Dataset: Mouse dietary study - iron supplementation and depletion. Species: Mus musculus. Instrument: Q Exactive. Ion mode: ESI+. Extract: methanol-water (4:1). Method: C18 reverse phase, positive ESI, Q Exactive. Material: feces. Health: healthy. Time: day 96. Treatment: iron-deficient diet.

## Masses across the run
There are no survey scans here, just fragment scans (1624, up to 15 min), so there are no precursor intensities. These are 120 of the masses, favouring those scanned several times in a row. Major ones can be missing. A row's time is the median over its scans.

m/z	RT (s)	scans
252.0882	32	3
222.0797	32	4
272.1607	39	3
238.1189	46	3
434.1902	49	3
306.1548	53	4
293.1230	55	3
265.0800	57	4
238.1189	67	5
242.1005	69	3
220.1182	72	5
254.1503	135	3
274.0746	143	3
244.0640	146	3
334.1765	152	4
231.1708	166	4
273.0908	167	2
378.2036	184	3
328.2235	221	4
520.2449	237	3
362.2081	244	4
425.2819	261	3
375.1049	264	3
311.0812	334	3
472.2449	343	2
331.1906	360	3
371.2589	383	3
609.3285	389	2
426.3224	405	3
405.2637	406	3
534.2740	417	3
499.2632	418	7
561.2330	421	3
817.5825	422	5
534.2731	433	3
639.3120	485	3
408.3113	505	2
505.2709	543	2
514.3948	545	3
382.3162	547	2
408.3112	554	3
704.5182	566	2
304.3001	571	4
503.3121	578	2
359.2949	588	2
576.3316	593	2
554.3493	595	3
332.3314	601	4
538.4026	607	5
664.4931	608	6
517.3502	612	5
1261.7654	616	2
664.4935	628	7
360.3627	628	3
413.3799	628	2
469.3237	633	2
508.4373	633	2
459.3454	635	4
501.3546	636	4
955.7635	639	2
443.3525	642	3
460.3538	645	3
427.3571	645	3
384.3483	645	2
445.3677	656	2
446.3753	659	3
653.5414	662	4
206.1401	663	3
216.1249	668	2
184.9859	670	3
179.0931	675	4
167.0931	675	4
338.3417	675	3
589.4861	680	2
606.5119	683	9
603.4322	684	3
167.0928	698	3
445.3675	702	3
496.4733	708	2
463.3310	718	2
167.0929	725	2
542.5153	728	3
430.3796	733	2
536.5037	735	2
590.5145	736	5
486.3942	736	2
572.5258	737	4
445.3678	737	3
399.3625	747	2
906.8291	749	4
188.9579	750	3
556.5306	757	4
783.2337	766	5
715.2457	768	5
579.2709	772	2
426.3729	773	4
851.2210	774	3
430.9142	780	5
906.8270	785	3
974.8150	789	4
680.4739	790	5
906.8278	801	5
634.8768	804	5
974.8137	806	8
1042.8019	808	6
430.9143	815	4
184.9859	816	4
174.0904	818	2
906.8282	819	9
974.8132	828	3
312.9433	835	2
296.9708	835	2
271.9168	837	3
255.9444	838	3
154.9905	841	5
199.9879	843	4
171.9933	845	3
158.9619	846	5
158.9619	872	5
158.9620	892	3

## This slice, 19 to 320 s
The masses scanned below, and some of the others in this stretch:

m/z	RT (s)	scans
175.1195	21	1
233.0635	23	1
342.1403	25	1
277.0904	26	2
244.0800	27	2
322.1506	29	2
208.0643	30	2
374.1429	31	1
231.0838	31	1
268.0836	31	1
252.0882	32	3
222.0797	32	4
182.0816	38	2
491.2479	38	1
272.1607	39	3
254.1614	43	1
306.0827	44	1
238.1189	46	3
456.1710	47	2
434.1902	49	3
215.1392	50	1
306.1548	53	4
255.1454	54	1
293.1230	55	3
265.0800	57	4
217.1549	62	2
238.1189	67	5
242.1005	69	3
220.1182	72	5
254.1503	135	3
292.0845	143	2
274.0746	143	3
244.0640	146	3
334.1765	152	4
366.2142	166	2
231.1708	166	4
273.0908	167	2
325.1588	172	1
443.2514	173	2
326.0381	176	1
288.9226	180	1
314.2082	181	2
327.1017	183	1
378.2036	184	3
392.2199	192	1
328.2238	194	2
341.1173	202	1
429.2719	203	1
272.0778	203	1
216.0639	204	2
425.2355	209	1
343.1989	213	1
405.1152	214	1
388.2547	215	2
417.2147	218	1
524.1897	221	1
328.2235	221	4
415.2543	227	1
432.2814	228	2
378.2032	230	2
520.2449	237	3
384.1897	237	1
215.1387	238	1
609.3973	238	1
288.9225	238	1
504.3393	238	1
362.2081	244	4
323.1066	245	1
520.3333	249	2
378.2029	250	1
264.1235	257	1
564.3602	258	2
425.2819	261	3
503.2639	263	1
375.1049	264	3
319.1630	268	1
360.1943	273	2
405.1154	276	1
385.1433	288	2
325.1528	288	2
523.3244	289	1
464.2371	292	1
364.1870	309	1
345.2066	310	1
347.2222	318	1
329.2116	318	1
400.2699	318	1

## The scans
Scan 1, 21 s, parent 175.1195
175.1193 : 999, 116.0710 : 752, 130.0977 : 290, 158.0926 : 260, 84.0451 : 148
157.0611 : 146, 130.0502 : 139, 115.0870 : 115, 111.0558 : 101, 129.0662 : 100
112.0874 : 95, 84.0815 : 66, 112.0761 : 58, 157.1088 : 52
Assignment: [M+H]+ of C6H14N4O2, probably Arginine, NC(N)=NCCCC(N)C(=O)O. Likely class: Carboxylic acids and derivatives.
Candidates for C6H14N4O2 [M+H]+, with the chance of each:
- Arginine, NC(N)=NCCCC(N)C(=O)O 74%
- something else 26%
Assigned peaks:
- 84.0451 = C4H6NO+ (loss of C2H9N3O)
- 84.0815 = C5H10N+ (loss of CH5N3O2)
- 111.0558 = C5H7N2O+
- 112.0874 = C5H10N3+ (loss of CH5NO2)
- 115.0870 = C5H11N2O+ (loss of CH4N2O)
- 116.0710 = C5H10NO2+ (piece *CCCC(N)C(=O)O)
- 129.0662 = C5H9N2O2+ (loss of CH6N2)
- 130.0977 = C5H12N3O+ (loss of CH3NO)
- 157.1088 = C6H13N4O+ (loss of H2O)
- 158.0926 = C6H12N3O2+ (loss of NH3)
- 175.1193 = precursor

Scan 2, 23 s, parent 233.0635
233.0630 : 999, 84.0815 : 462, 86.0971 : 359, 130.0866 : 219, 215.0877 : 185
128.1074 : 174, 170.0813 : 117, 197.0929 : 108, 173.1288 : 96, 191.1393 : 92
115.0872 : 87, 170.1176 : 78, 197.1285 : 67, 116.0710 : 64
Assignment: Unassigned.

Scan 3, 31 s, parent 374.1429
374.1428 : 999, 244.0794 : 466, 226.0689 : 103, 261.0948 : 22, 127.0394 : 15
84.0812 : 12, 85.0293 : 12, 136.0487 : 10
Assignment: Likely formula C14H25NO9 ([M+Na]+, ion C14H25NNaO9+). Likely class: Organooxygen compounds.
Candidates for C14H25NO9 [M+Na]+, with the chance of each:
- beta-Tyvp-(1->3)-GalpNAc, CC(=O)NC1C(O)OC(CO)C(O)C1OC1OC(C)C(O)CC1O 50%
- CC(=O)NC1C(O)OC(CO)C(O)C1OC1OC(C)CC(O)C1O 18%
- something else 32%
Assigned peaks:
- 226.0689 = C8H13NNaO5+ (loss of C6H12O4)
- 244.0794 = C8H15NNaO6+ (loss of C6H10O3)
- 261.0948 = C9H18NaO7+ (loss of C5H7NO2)
- 374.1428 = precursor

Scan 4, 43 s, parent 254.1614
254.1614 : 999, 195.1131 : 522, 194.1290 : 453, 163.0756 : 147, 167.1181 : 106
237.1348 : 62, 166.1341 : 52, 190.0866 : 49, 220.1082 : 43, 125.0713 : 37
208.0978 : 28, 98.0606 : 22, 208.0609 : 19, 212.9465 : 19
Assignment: Composition C11H20N5O2+; not identified further. Likely class: Carboxylic acids and derivatives.
Assigned peaks:
- 98.0606 = C5H8NO+ (loss of C6H12N4O)
- 125.0713 = C6H9N2O+ (loss of C5H11N3O)
- 166.1341 = C9H16N3+ (loss of C2H4N2O2)
- 167.1181 = C9H15N2O+ (loss of C2H5N3O)
- 194.1290 = C10H16N3O+ (loss of CH4N2O)
- 195.1131 = C10H15N2O2+ (loss of CH5N3)
- 237.1348 = C11H17N4O2+ (loss of NH3)
- 254.1614 = precursor

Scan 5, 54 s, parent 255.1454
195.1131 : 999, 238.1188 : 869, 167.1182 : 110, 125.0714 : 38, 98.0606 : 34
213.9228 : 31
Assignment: Likely formula C11H18N4O3 ([M+H]+, ion C11H19N4O3+).
Candidates for C11H18N4O3 [M+H]+, with the chance of each:
- NC(=O)NCCCC1NC(=O)C2CCCN2C1=O (in silico) 22%
- something else 78%
Assigned peaks:
- 167.1182 = C9H15N2O+ (loss of C2H4N2O2)
- 195.1131 = C10H15N2O2+ (loss of CH4N2O)
- 238.1188 = C11H16N3O3+ (loss of NH3)

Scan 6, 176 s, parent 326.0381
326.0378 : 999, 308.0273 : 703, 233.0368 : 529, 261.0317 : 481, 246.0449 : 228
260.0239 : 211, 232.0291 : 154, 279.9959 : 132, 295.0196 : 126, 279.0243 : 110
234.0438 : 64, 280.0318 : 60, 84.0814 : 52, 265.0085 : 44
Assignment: [M+H]+ of C11H11N5O3S2, probably Urothion, CSc1c(C(O)CO)sc2nc3nc(N)[nH]c(=O)c3nc12. Likely class: Pteridines and derivatives.
Candidates for C11H11N5O3S2 [M+H]+, with the chance of each:
- Urothion, CSc1c(C(O)CO)sc2nc3nc(N)[nH]c(=O)c3nc12 76%
- something else 24%
Assigned peaks:
- 232.0291 = C9H6N5OS+ (loss of C2H6O2S)
- 233.0368 = C9H7N5OS+•
- 246.0449 = C10H8N5OS+ (loss of CH4O2S)
- 260.0239 = C10H6N5O2S+
- 261.0317 = C10H7N5O2S+•
- 279.0243 = C10H9N5OS2+•
- 279.9959 = C9H6N5O2S2+ (loss of C2H6O)
- 280.0318 = C10H10N5OS2+ (loss of CH2O2)
- 295.0196 = C10H9N5O2S2+•
- 308.0273 = C11H10N5O2S2+ (loss of H2O)
- 326.0378 = precursor

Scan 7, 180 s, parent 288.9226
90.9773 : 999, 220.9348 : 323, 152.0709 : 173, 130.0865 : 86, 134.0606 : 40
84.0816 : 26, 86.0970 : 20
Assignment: Reads as inorganic or metal-containing ion. This scan alone may not settle the call.

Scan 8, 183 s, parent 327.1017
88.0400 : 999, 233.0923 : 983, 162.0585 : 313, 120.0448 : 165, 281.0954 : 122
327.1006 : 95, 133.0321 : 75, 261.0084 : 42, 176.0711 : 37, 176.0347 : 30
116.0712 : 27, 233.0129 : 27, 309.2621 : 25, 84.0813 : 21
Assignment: Likely formula C14H18N2O5S ([M+H]+, ion C14H19N2O5S+). Likely class: Carboxylic acids and derivatives.
Assigned peaks:
- 88.0400 = C3H6NO2+
- 120.0448 = C7H6NO+
- 133.0321 = C5H9O2S+ (loss of C9H10N2O3)
- 162.0585 = C6H12NO2S+ (loss of C8H7NO3)
- 233.0923 = C12H13N2O3+ (loss of C2H6O2S)
- 281.0954 = C13H17N2O3S+ (loss of CH2O2)
- 327.1006 = precursor

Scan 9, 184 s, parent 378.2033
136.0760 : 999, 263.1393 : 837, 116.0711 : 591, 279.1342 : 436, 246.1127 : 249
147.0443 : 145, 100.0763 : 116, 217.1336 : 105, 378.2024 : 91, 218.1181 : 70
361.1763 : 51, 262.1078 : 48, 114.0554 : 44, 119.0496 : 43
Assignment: Tentatively Val-Tyr-Pro, CC(C)C(N)C(=O)NC(Cc1ccc(O)cc1)C(=O)N1CCCC1C(=O)O or a related isomer (C19H27N3O5, [M+H]+). Likely class: Carboxylic acids and derivatives.
Candidates for C19H27N3O5 [M+H]+, with the chance of each:
- Val-Tyr-Pro, CC(C)C(N)C(=O)NC(Cc1ccc(O)cc1)C(=O)N1CCCC1C(=O)O 13%
- NCCCCC(=O)NC(Cc1ccc(O)cc1)C(=O)N1CCCC1C(=O)O (in silico) 11%
- Tyr-Val-Pro, CC(C)C(NC(=O)C(N)Cc1ccc(O)cc1)C(=O)N1CCCC1C(=O)O 7%
- something else 69%
Assigned peaks:
- 100.0763 = C5H10NO+
- 114.0554 = C5H8NO2+
- 116.0711 = C5H10NO2+
- 119.0496 = C8H7O+
- 136.0760 = C8H10NO+
- 147.0443 = C9H7O2+
- 217.1336 = C13H17N2O+ (loss of C6H11NO4)
- 218.1181 = C13H16NO2+ (loss of C6H12N2O3)
- 246.1127 = C14H16NO3+ (loss of C5H12N2O2)
- 262.1078 = C14H16NO4+ (loss of C5H12N2O)
- 263.1393 = C14H19N2O3+ (loss of C5H9NO2)
- 279.1342 = C14H19N2O4+ (loss of C5H9NO)
- 361.1763 = C19H25N2O5+ (loss of NH3)
- 378.2024 = precursor

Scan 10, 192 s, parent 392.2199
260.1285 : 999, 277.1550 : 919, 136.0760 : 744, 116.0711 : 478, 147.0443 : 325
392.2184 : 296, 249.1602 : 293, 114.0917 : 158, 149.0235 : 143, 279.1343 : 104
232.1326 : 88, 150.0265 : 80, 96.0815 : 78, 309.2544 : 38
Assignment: Tentatively Leu-Tyr-Pro, CC(C)CC(N)C(=O)NC(Cc1ccc(O)cc1)C(=O)N1CCCC1C(=O)O or a related isomer (C20H29N3O5, [M+H]+).
Candidates for C20H29N3O5 [M+H]+, with the chance of each:
- Leu-Tyr-Pro, CC(C)CC(N)C(=O)NC(Cc1ccc(O)cc1)C(=O)N1CCCC1C(=O)O 8%
- Ile-Tyr-Pro, CCC(C)C(N)C(=O)NC(Cc1ccc(O)cc1)C(=O)N1CCCC1C(=O)O 5%
- Tyr-Ile-Pro, CCC(C)C(NC(=O)C(N)Cc1ccc(O)cc1)C(=O)N1CCCC1C(=O)O 4%
- Tyr-Leu-Pro, CC(C)CC(NC(=O)C(N)Cc1ccc(O)cc1)C(=O)N1CCCC1C(=O)O 4%
- NCCCCCC(=O)NC(Cc1ccc(O)cc1)C(=O)N1CCCC1C(=O)O (in silico) 3%
- something else 76%
Assigned peaks:
- 96.0815 = C6H10N+
- 114.0917 = C6H12NO+
- 116.0711 = C5H10NO2+
- 136.0760 = C8H10NO+
- 147.0443 = C9H7O2+
- 149.0235 = C8H5O3+
- 249.1602 = C14H21N2O2+ (loss of C6H9NO3)
- 260.1285 = C15H18NO3+ (loss of C5H12N2O2)
- 277.1550 = C15H21N2O3+ (loss of C5H9NO2)
- 279.1343 = C14H19N2O4+ (loss of C6H11NO)
- 392.2184 = precursor

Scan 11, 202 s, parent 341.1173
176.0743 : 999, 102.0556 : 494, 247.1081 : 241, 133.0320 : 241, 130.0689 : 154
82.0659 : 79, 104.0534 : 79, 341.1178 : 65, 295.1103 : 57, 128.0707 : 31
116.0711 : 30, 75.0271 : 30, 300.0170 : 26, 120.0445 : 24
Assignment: Ion formula probably C15H21N2O5S+.
Assigned peaks:
- 82.0659 = C5H8N+
- 102.0556 = C4H8NO2+
- 104.0534 = C4H10NS+
- 130.0689 = C6H12NS+
- 133.0320 = C5H9O2S+
- 176.0743 = C7H14NO2S+ (loss of C8H7NO3)
- 247.1081 = C13H15N2O3+ (loss of C2H6O2S)
- 341.1178 = precursor

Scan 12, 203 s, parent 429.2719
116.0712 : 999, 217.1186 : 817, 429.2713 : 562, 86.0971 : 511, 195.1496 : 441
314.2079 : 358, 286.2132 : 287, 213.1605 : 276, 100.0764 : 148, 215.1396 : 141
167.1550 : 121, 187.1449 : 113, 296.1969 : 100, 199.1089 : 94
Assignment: Likely formula C20H36N4O6 ([M+H]+, ion C20H37N4O6+).
Assigned peaks:
- 86.0971 = C5H12N+
- 100.0764 = C5H10NO+
- 116.0712 = C5H10NO2+
- 167.1550 = C10H19N2+
- 187.1449 = C9H19N2O2+
- 195.1496 = C11H19N2O+
- 199.1089 = C9H15N2O3+
- 213.1605 = C11H21N2O2+
- 215.1396 = C10H19N2O3+
- 217.1186 = C9H17N2O4+
- 286.2132 = C14H28N3O3+ (loss of C6H9NO3)
- 296.1969 = C15H26N3O3+ (loss of C5H11NO3)
- 314.2079 = C15H28N3O4+ (loss of C5H9NO2)
- 429.2713 = precursor

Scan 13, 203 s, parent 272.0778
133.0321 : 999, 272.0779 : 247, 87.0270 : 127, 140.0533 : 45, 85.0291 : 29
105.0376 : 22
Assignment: Formula candidates: C12H18NO2S2+, score 0.86. Top candidate: [M+H]+ of C12H17NO2S2. If C12H18NO2S2+: fragments: 140.0533 C7H10NS+, 133.0321 C5H9O2S+, 87.0270 C4H7S+.

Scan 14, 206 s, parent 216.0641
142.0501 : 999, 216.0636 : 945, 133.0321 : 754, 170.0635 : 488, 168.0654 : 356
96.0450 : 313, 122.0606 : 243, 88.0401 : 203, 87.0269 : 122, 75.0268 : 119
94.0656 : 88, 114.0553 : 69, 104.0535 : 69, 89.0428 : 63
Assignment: By mass alone: 142.0501 C6H8NO3+, 122.0606 C7H8NO+, 114.0553 C5H8NO2+, 96.0450 C5H6NO+, 94.0656 C6H8N+, 88.0401 C3H6NO2+.

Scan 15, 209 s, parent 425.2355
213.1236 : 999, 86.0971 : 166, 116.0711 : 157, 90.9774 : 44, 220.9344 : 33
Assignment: The ion at 213.1236 would be the monomer if this is a proton-bound dimer. By mass alone: 116.0711 C5H10NO2+, 86.0971 C5H12N+.

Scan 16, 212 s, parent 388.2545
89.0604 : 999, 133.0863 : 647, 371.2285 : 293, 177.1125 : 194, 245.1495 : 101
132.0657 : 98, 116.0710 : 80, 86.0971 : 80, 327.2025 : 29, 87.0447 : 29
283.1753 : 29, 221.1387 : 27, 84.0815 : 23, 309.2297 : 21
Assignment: [M+NH4]+ of C16H34O9, probably Octaethylene glycol, OCCOCCOCCOCCOCCOCCOCCOCCO. Likely class: Organooxygen compounds.
Candidates for C16H34O9 [M+NH4]+, with the chance of each:
- Octaethylene glycol, OCCOCCOCCOCCOCCOCCOCCOCCO 89%
- something else 11%
Assigned peaks:
- 89.0604 = C4H9O2+ (piece *CCOCCO)
- 133.0863 = C6H13O3+ (piece *CCOCCOCCO)
- 177.1125 = C8H17O4+ (piece *CCOCCOCCOCCO)
- 371.2285 = C16H35O9+ (loss of NH3)

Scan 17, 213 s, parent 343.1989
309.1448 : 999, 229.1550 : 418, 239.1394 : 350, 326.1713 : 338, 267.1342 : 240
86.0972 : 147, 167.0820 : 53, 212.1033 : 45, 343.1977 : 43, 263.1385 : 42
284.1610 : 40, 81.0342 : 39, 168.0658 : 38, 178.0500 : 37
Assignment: Ion formula probably C15H27N4O5+.
Assigned peaks:
- 86.0972 = C5H12N+
- 167.0820 = C8H11N2O2+ (loss of C7H16N2O3)
- 212.1033 = C9H14N3O3+ (loss of C6H13NO2)
- 229.1550 = C11H21N2O3+ (loss of C4H6N2O2)
- 239.1394 = C12H19N2O3+ (loss of C3H8N2O2)
- 267.1342 = C13H19N2O4+ (loss of C2H8N2O)
- 284.1610 = C13H22N3O4+ (loss of C2H5NO)
- 326.1713 = C15H24N3O5+ (loss of NH3)
- 343.1977 = precursor

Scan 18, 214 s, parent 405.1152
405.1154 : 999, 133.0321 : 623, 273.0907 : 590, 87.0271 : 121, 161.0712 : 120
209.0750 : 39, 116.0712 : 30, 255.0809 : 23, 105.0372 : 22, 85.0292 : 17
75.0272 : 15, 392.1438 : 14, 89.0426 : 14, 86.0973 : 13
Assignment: Formula candidates: C16H25N2O6S2+, score 0.52; C19H22ClN4O2S+, score 0.30; C18H22N4O3PS+, score 0.18. Top candidate: [M+H]+ of C16H24N2O6S2. If C16H25N2O6S2+: peaks explained: 273.0907 C11H17N2O4S+, 209.0750 C10H13N2OS+, 161.0712 C9H9N2O+, 133.0321 C5H9O2S+, 116.0712 C5H10NO2+, 87.0271 C4H7S+.

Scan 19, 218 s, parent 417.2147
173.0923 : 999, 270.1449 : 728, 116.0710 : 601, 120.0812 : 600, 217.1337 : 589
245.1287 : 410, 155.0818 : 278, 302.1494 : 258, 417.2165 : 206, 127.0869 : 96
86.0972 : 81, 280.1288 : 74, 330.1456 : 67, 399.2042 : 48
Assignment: Likely NC(Cc1ccccc1)C(=O)N1CCCC1C(=O)NCC(=O)N1CCCC1C(=O)O or a close isomer (C21H28N4O5, [M+H]+). Likely class: Polypeptides.
Assigned peaks:
- 86.0972 = C5H12N+
- 116.0710 = C5H10NO2+
- 120.0812 = C8H10N+
- 127.0869 = C6H11N2O+
- 155.0818 = C7H11N2O2+
- 173.0923 = C7H13N2O3+
- 217.1337 = C13H17N2O+
- 245.1287 = C14H17N2O2+ (loss of C7H12N2O3)
- 270.1449 = C12H20N3O4+ (loss of C9H9NO)
- 280.1288 = C13H18N3O4+ (loss of C8H11NO)
- 302.1494 = C16H20N3O3+ (loss of C5H9NO2)
- 330.1456 = C17H20N3O4+ (loss of C4H9NO)
- 399.2042 = C21H27N4O4+ (loss of H2O)
- 417.2165 = precursor

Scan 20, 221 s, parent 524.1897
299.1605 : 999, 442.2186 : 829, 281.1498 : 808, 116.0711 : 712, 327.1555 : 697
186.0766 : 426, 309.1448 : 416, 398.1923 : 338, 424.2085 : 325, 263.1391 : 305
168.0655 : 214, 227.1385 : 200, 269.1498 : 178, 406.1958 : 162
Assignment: By mass alone: 116.0711 C5H10NO2+.

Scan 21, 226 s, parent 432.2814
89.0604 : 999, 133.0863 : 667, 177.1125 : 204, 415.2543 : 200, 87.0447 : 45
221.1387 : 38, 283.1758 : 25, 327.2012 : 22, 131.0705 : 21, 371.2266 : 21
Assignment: [M+NH4]+ of C18H38O10, probably Nonaethylene glycol, OCCOCCOCCOCCOCCOCCOCCOCCOCCO.
Candidates for C18H38O10 [M+NH4]+, with the chance of each:
- Nonaethylene glycol, OCCOCCOCCOCCOCCOCCOCCOCCOCCO 88%
- something else 12%
Assigned peaks:
- 87.0447 = C4H7O2+
- 89.0604 = C4H9O2+ (piece *CCOCCO)
- 133.0863 = C6H13O3+ (piece *CCOCCOCCO)
- 177.1125 = C8H17O4+ (piece *CCOCCOCCOCCO)
- 415.2543 = C18H39O10+ (loss of NH3)

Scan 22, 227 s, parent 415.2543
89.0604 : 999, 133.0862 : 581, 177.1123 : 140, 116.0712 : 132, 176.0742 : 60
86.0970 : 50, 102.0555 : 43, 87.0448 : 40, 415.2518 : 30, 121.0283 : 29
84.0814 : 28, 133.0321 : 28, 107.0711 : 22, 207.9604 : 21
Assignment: Elutes with scan 21, and together they fit one molecule, C18H38O10, as [M+NH4]+ there and [M+H]+ here. Best structure, with high confidence: Nonaethylene glycol, OCCOCCOCCOCCOCCOCCOCCOCCOCCO (C18H38O10, [M+H]+). Likely class: Organooxygen compounds.
Candidates for C18H38O10 [M+H]+, with the chance of each:
- Nonaethylene glycol, OCCOCCOCCOCCOCCOCCOCCOCCOCCO 90%
- something else 10%
Assigned peaks:
- 89.0604 = C4H9O2+ (piece *CCOCCO)
- 133.0862 = C6H13O3+ (piece *CCOCCOCCO)
- 177.1123 = C8H17O4+ (piece *CCOCCOCCOCCO)
- 415.2518 = precursor

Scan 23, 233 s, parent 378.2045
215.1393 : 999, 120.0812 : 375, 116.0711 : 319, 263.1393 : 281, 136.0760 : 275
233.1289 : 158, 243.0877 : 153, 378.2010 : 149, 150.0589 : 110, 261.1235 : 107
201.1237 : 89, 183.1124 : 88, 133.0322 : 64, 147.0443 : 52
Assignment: By mass alone: 136.0760 C8H10NO+, 120.0812 C8H10N+, 116.0711 C5H10NO2+. Formula candidates: C16H32N3O5S+, score 0.12.

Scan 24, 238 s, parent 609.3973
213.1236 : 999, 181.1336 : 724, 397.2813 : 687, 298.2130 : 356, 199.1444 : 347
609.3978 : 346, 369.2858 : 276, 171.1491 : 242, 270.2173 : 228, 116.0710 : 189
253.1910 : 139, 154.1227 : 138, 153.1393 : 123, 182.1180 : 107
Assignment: By mass alone: 153.1393 C9H17N2+, 116.0710 C5H10NO2+. Formula candidates: C30H53N6O7+, score 0.11.

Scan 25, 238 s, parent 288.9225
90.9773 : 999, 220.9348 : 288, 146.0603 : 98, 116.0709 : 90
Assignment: Reads as inorganic or metal-containing ion. This scan alone may not settle the call.

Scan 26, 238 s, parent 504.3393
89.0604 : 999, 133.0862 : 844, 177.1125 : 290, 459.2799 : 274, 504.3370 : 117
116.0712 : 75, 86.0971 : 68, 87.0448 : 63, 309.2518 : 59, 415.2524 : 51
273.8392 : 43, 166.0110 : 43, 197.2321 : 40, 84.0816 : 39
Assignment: Tentatively CCOCCOCCOCCOCCOCCOCCOCCOCCOCCOCCO (C22H46O11, [M+NH4]+). Likely class: Organooxygen compounds.
Candidates for C22H46O11 [M+NH4]+, with the chance of each:
- CCOCCOCCOCCOCCOCCOCCOCCOCCOCCOCCO 62%
- OCCOCCOCCOCCOCCCCOCCOCCOCCOCCOCCO 3%
- something else 35%
Assigned peaks:
- 87.0448 = C4H7O2+
- 89.0604 = C4H9O2+
- 133.0862 = C6H13O3+
- 177.1125 = C8H17O4+
- 459.2799 = C20H43O11+ (loss of C2H7N)
- 504.3370 = precursor

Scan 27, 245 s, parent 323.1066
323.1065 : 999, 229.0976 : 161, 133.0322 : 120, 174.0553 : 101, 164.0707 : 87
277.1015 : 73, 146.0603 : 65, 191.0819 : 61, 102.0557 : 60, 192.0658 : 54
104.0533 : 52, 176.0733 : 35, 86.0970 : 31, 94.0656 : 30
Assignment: Ion formula probably C15H19N2O4S+. Likely class: Carboxylic acids and derivatives.
Assigned peaks:
- 86.0970 = C5H12N+
- 94.0656 = C6H8N+
- 102.0557 = C4H8NO2+
- 104.0533 = C4H10NS+
- 133.0322 = C5H9O2S+ (loss of C10H10N2O2)
- 146.0603 = C9H8NO+ (loss of C6H11NO3S)
- 164.0707 = C9H10NO2+ (loss of C6H9NO2S)
- 174.0553 = C10H8NO2+ (loss of C5H11NO2S)
- 191.0819 = C10H11N2O2+ (loss of C5H8O2S)
- 192.0658 = C10H10NO3+ (loss of C5H9NOS)
- 229.0976 = C13H13N2O2+ (loss of C2H6O2S)
- 277.1015 = C14H17N2O2S+ (loss of CH2O2)
- 323.1065 = precursor

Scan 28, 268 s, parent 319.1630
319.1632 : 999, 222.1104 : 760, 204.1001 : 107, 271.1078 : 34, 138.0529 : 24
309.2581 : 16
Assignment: Likely formula C15H24N2O4 ([M+Na]+, ion C15H24N2NaO4+).
Assigned peaks:
- 204.1001 = C10H15NNaO2+ (loss of C5H9NO2)
- 222.1104 = C10H17NNaO3+ (loss of C5H7NO)
- 319.1632 = precursor

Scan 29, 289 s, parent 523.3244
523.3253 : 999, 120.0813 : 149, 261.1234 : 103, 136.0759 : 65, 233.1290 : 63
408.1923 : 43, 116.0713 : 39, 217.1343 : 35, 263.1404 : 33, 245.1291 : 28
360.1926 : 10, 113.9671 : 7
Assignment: By mass alone: 136.0759 C8H10NO+, 120.0813 C8H10N+, 116.0713 C5H10NO2+.

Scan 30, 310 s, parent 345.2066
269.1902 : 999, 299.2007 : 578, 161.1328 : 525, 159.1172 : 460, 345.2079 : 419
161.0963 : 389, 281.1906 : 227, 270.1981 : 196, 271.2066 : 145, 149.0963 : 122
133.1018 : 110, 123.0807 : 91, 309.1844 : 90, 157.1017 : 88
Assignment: Composition C21H29O4+; not identified further. Likely class: Steroids and steroid derivatives.
Assigned peaks:
- 123.0807 = C8H11O+
- 133.1018 = C10H13+
- 149.0963 = C10H13O+ (loss of C11H16O3)
- 157.1017 = C12H13+ (loss of C9H16O4)
- 159.1172 = C12H15+ (loss of C9H14O4)
- 161.0963 = C11H13O+ (loss of C10H16O3)
- 161.1328 = C12H17+ (loss of C9H12O4)
- 269.1902 = C19H25O+ (loss of C2H4O3)
- 270.1981 = C19H26O+•
- 271.2066 = C19H27O+ (loss of C2H2O3)
- 281.1906 = C20H25O+ (loss of CH2O2 + H2O)
- 299.2007 = C20H27O2+ (loss of CH2O2)
- 345.2079 = precursor

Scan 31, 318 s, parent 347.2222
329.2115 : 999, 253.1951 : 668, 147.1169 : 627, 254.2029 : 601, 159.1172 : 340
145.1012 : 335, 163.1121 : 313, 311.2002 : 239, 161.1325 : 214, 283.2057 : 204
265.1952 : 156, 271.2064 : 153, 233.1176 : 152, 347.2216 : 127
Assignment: Composition C21H31O4+; not identified further. Likely class: Steroids and steroid derivatives.
Assigned peaks:
- 145.1012 = C11H13+
- 147.1169 = C11H15+
- 159.1172 = C12H15+ (loss of C9H16O4)
- 161.1325 = C12H17+ (loss of C9H14O4)
- 163.1121 = C11H15O+ (loss of C10H16O3)
- 233.1176 = C14H17O3+ (loss of C7H14O)
- 253.1951 = C19H25+ (loss of C2H6O4)
- 254.2029 = C19H26+•
- 265.1952 = C20H25+
- 271.2064 = C19H27O+ (loss of C2H4O3)
- 283.2057 = C20H27O+ (loss of CH2O2 + H2O)
- 311.2002 = C21H27O2+ (loss of 2 H2O)
- 329.2115 = C21H29O3+ (loss of H2O)
- 347.2216 = precursor

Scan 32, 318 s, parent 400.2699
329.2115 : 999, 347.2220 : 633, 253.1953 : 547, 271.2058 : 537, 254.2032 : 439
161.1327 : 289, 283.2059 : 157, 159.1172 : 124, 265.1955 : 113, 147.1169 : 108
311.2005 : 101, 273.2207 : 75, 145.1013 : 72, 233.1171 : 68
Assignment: Tentatively CC12CCC(O)CC1CCC1C2C(O)CC2(C)C1CCC2(O)C(O)C(=O)O or a related isomer (C21H34O6, [M+NH4]+). Likely class: Steroids and steroid derivatives.
Candidates for C21H34O6 [M+NH4]+, with the chance of each:
- CC12CCC(O)CC1CCC1C2C(O)CC2(C)C1CCC2(O)C(O)C(=O)O 37%
- something else 63%
Assigned peaks:
- 145.1013 = C11H13+
- 147.1169 = C11H15+
- 159.1172 = C12H15+
- 161.1327 = C12H17+
- 253.1953 = C19H25+
- 254.2032 = C19H26+•
- 265.1955 = C20H25+
- 271.2058 = C19H27O+
- 283.2059 = C20H27O+
- 311.2005 = C21H27O2+
- 329.2115 = C21H29O3+
- 347.2220 = C21H31O4+ (loss of 2 H2O + NH3)

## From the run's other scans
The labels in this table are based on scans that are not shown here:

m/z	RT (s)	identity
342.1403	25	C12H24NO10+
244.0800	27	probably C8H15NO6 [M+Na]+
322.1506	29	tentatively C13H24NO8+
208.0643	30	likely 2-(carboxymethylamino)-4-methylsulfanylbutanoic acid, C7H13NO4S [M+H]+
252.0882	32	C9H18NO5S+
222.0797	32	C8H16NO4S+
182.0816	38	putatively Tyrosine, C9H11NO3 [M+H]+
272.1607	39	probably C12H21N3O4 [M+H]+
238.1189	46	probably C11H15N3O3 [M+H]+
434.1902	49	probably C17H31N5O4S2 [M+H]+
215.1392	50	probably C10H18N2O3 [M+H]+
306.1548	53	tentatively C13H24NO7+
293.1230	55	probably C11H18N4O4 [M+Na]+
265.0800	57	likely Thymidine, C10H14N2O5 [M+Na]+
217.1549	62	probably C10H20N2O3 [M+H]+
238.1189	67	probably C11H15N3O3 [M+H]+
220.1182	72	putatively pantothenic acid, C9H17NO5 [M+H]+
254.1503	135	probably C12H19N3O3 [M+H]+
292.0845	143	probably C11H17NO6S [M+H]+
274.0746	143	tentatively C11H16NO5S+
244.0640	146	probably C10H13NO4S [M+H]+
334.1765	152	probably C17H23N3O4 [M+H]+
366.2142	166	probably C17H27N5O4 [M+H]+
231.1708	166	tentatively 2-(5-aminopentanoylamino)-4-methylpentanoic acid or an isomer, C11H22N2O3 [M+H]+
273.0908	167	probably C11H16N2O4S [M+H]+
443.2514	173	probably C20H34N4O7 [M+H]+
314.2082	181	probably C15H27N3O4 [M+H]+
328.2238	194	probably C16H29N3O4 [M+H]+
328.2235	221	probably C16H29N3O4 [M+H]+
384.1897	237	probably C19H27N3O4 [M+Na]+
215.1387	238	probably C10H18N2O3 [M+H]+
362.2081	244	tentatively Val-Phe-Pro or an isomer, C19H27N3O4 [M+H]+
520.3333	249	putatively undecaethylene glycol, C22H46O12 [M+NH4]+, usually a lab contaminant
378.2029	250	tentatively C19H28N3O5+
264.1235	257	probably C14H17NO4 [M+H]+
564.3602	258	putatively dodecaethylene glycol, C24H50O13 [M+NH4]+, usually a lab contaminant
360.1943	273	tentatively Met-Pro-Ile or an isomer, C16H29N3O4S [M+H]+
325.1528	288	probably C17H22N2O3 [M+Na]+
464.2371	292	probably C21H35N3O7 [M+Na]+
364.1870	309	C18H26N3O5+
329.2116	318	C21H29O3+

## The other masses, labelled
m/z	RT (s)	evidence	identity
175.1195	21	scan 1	likely Arginine, C6H14N4O2 [M+H]+
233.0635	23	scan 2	no label
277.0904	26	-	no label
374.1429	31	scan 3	probably C14H25NO9 [M+Na]+
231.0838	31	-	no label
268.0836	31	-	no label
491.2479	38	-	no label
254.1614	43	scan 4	C11H20N5O2+
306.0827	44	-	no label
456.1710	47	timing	probably [M+Na]+ of the molecule that gives 434.1902 (C17H31N5O4S2)
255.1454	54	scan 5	probably C11H18N4O3 [M+H]+
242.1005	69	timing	probably [M+Na]+ of the molecule that gives 220.1182 (putatively pantothenic acid)
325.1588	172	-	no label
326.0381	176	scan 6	likely Urothion, C11H11N5O3S2 [M+H]+
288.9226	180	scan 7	probably an inorganic or metal-containing ion
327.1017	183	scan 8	probably C14H18N2O5S [M+H]+
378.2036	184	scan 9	tentatively Val-Tyr-Pro or an isomer, C19H27N3O5 [M+H]+
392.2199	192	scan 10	tentatively Leu-Tyr-Pro or an isomer, C20H29N3O5 [M+H]+
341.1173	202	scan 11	tentatively C15H21N2O5S+
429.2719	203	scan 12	probably C20H36N4O6 [M+H]+
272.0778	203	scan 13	no label
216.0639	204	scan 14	no label
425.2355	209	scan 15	no label
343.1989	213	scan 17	tentatively C15H27N4O5+
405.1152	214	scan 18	no label
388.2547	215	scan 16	likely Octaethylene glycol, C16H34O9 [M+NH4]+, usually a lab contaminant
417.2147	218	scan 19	likely NC(Cc1ccccc1)C(=O)N1CCCC1C(=O)NCC(=O)N1CCCC1C(=O)O or an isomer, C21H28N4O5 [M+H]+
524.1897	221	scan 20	no label
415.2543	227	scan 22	Nonaethylene glycol, C18H38O10 [M+H]+, usually a lab contaminant
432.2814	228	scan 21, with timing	probably [M+NH4]+ of the molecule that gives 415.2543 (Nonaethylene glycol), usually a lab contaminant
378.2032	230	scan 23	no label
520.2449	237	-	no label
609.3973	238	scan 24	no label
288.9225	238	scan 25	probably an inorganic or metal-containing ion
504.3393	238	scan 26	tentatively CCOCCOCCOCCOCCOCCOCCOCCOCCOCCOCCO, C22H46O11 [M+NH4]+, usually a lab contaminant
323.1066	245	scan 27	tentatively C15H19N2O4S+
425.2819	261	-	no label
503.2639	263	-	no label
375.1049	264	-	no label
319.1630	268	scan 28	probably C15H24N2O4 [M+Na]+
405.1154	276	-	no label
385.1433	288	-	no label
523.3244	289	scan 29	no label
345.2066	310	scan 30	C21H29O4+
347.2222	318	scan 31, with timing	probably [M+H-2H2O]+ of the molecule that gives 400.2699 (C21H34O6)
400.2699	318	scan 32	tentatively CC12CCC(O)CC1CCC1C2C(O)CC2(C)C1CCC2(O)C(O)C(=O)O or an isomer, C21H34O6 [M+NH4]+

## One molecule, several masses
- At 49 s, 2 masses probably come from one molecule, C17H31N5O4S2: 434.1902 [M+H]+ and 456.1710 [M+Na]+.
- At 72 s, 2 masses probably come from one molecule, putatively pantothenic acid (C9H17NO5): 220.1182 [M+H]+ and 242.1005 [M+Na]+.
- At 227 s, 2 masses probably come from one molecule, Nonaethylene glycol (C18H38O10), usually a lab contaminant: 415.2543 [M+H]+ and 432.2814 [M+NH4]+.
- At 318 s, 2 masses probably come from one molecule, tentatively CC12CCC(O)CC1CCC1C2C(O)CC2(C)C1CCC2(O)C(O)C(=O)O or an isomer (C21H34O6): 400.2699 [M+NH4]+ and 347.2222 [M+H-2H2O]+.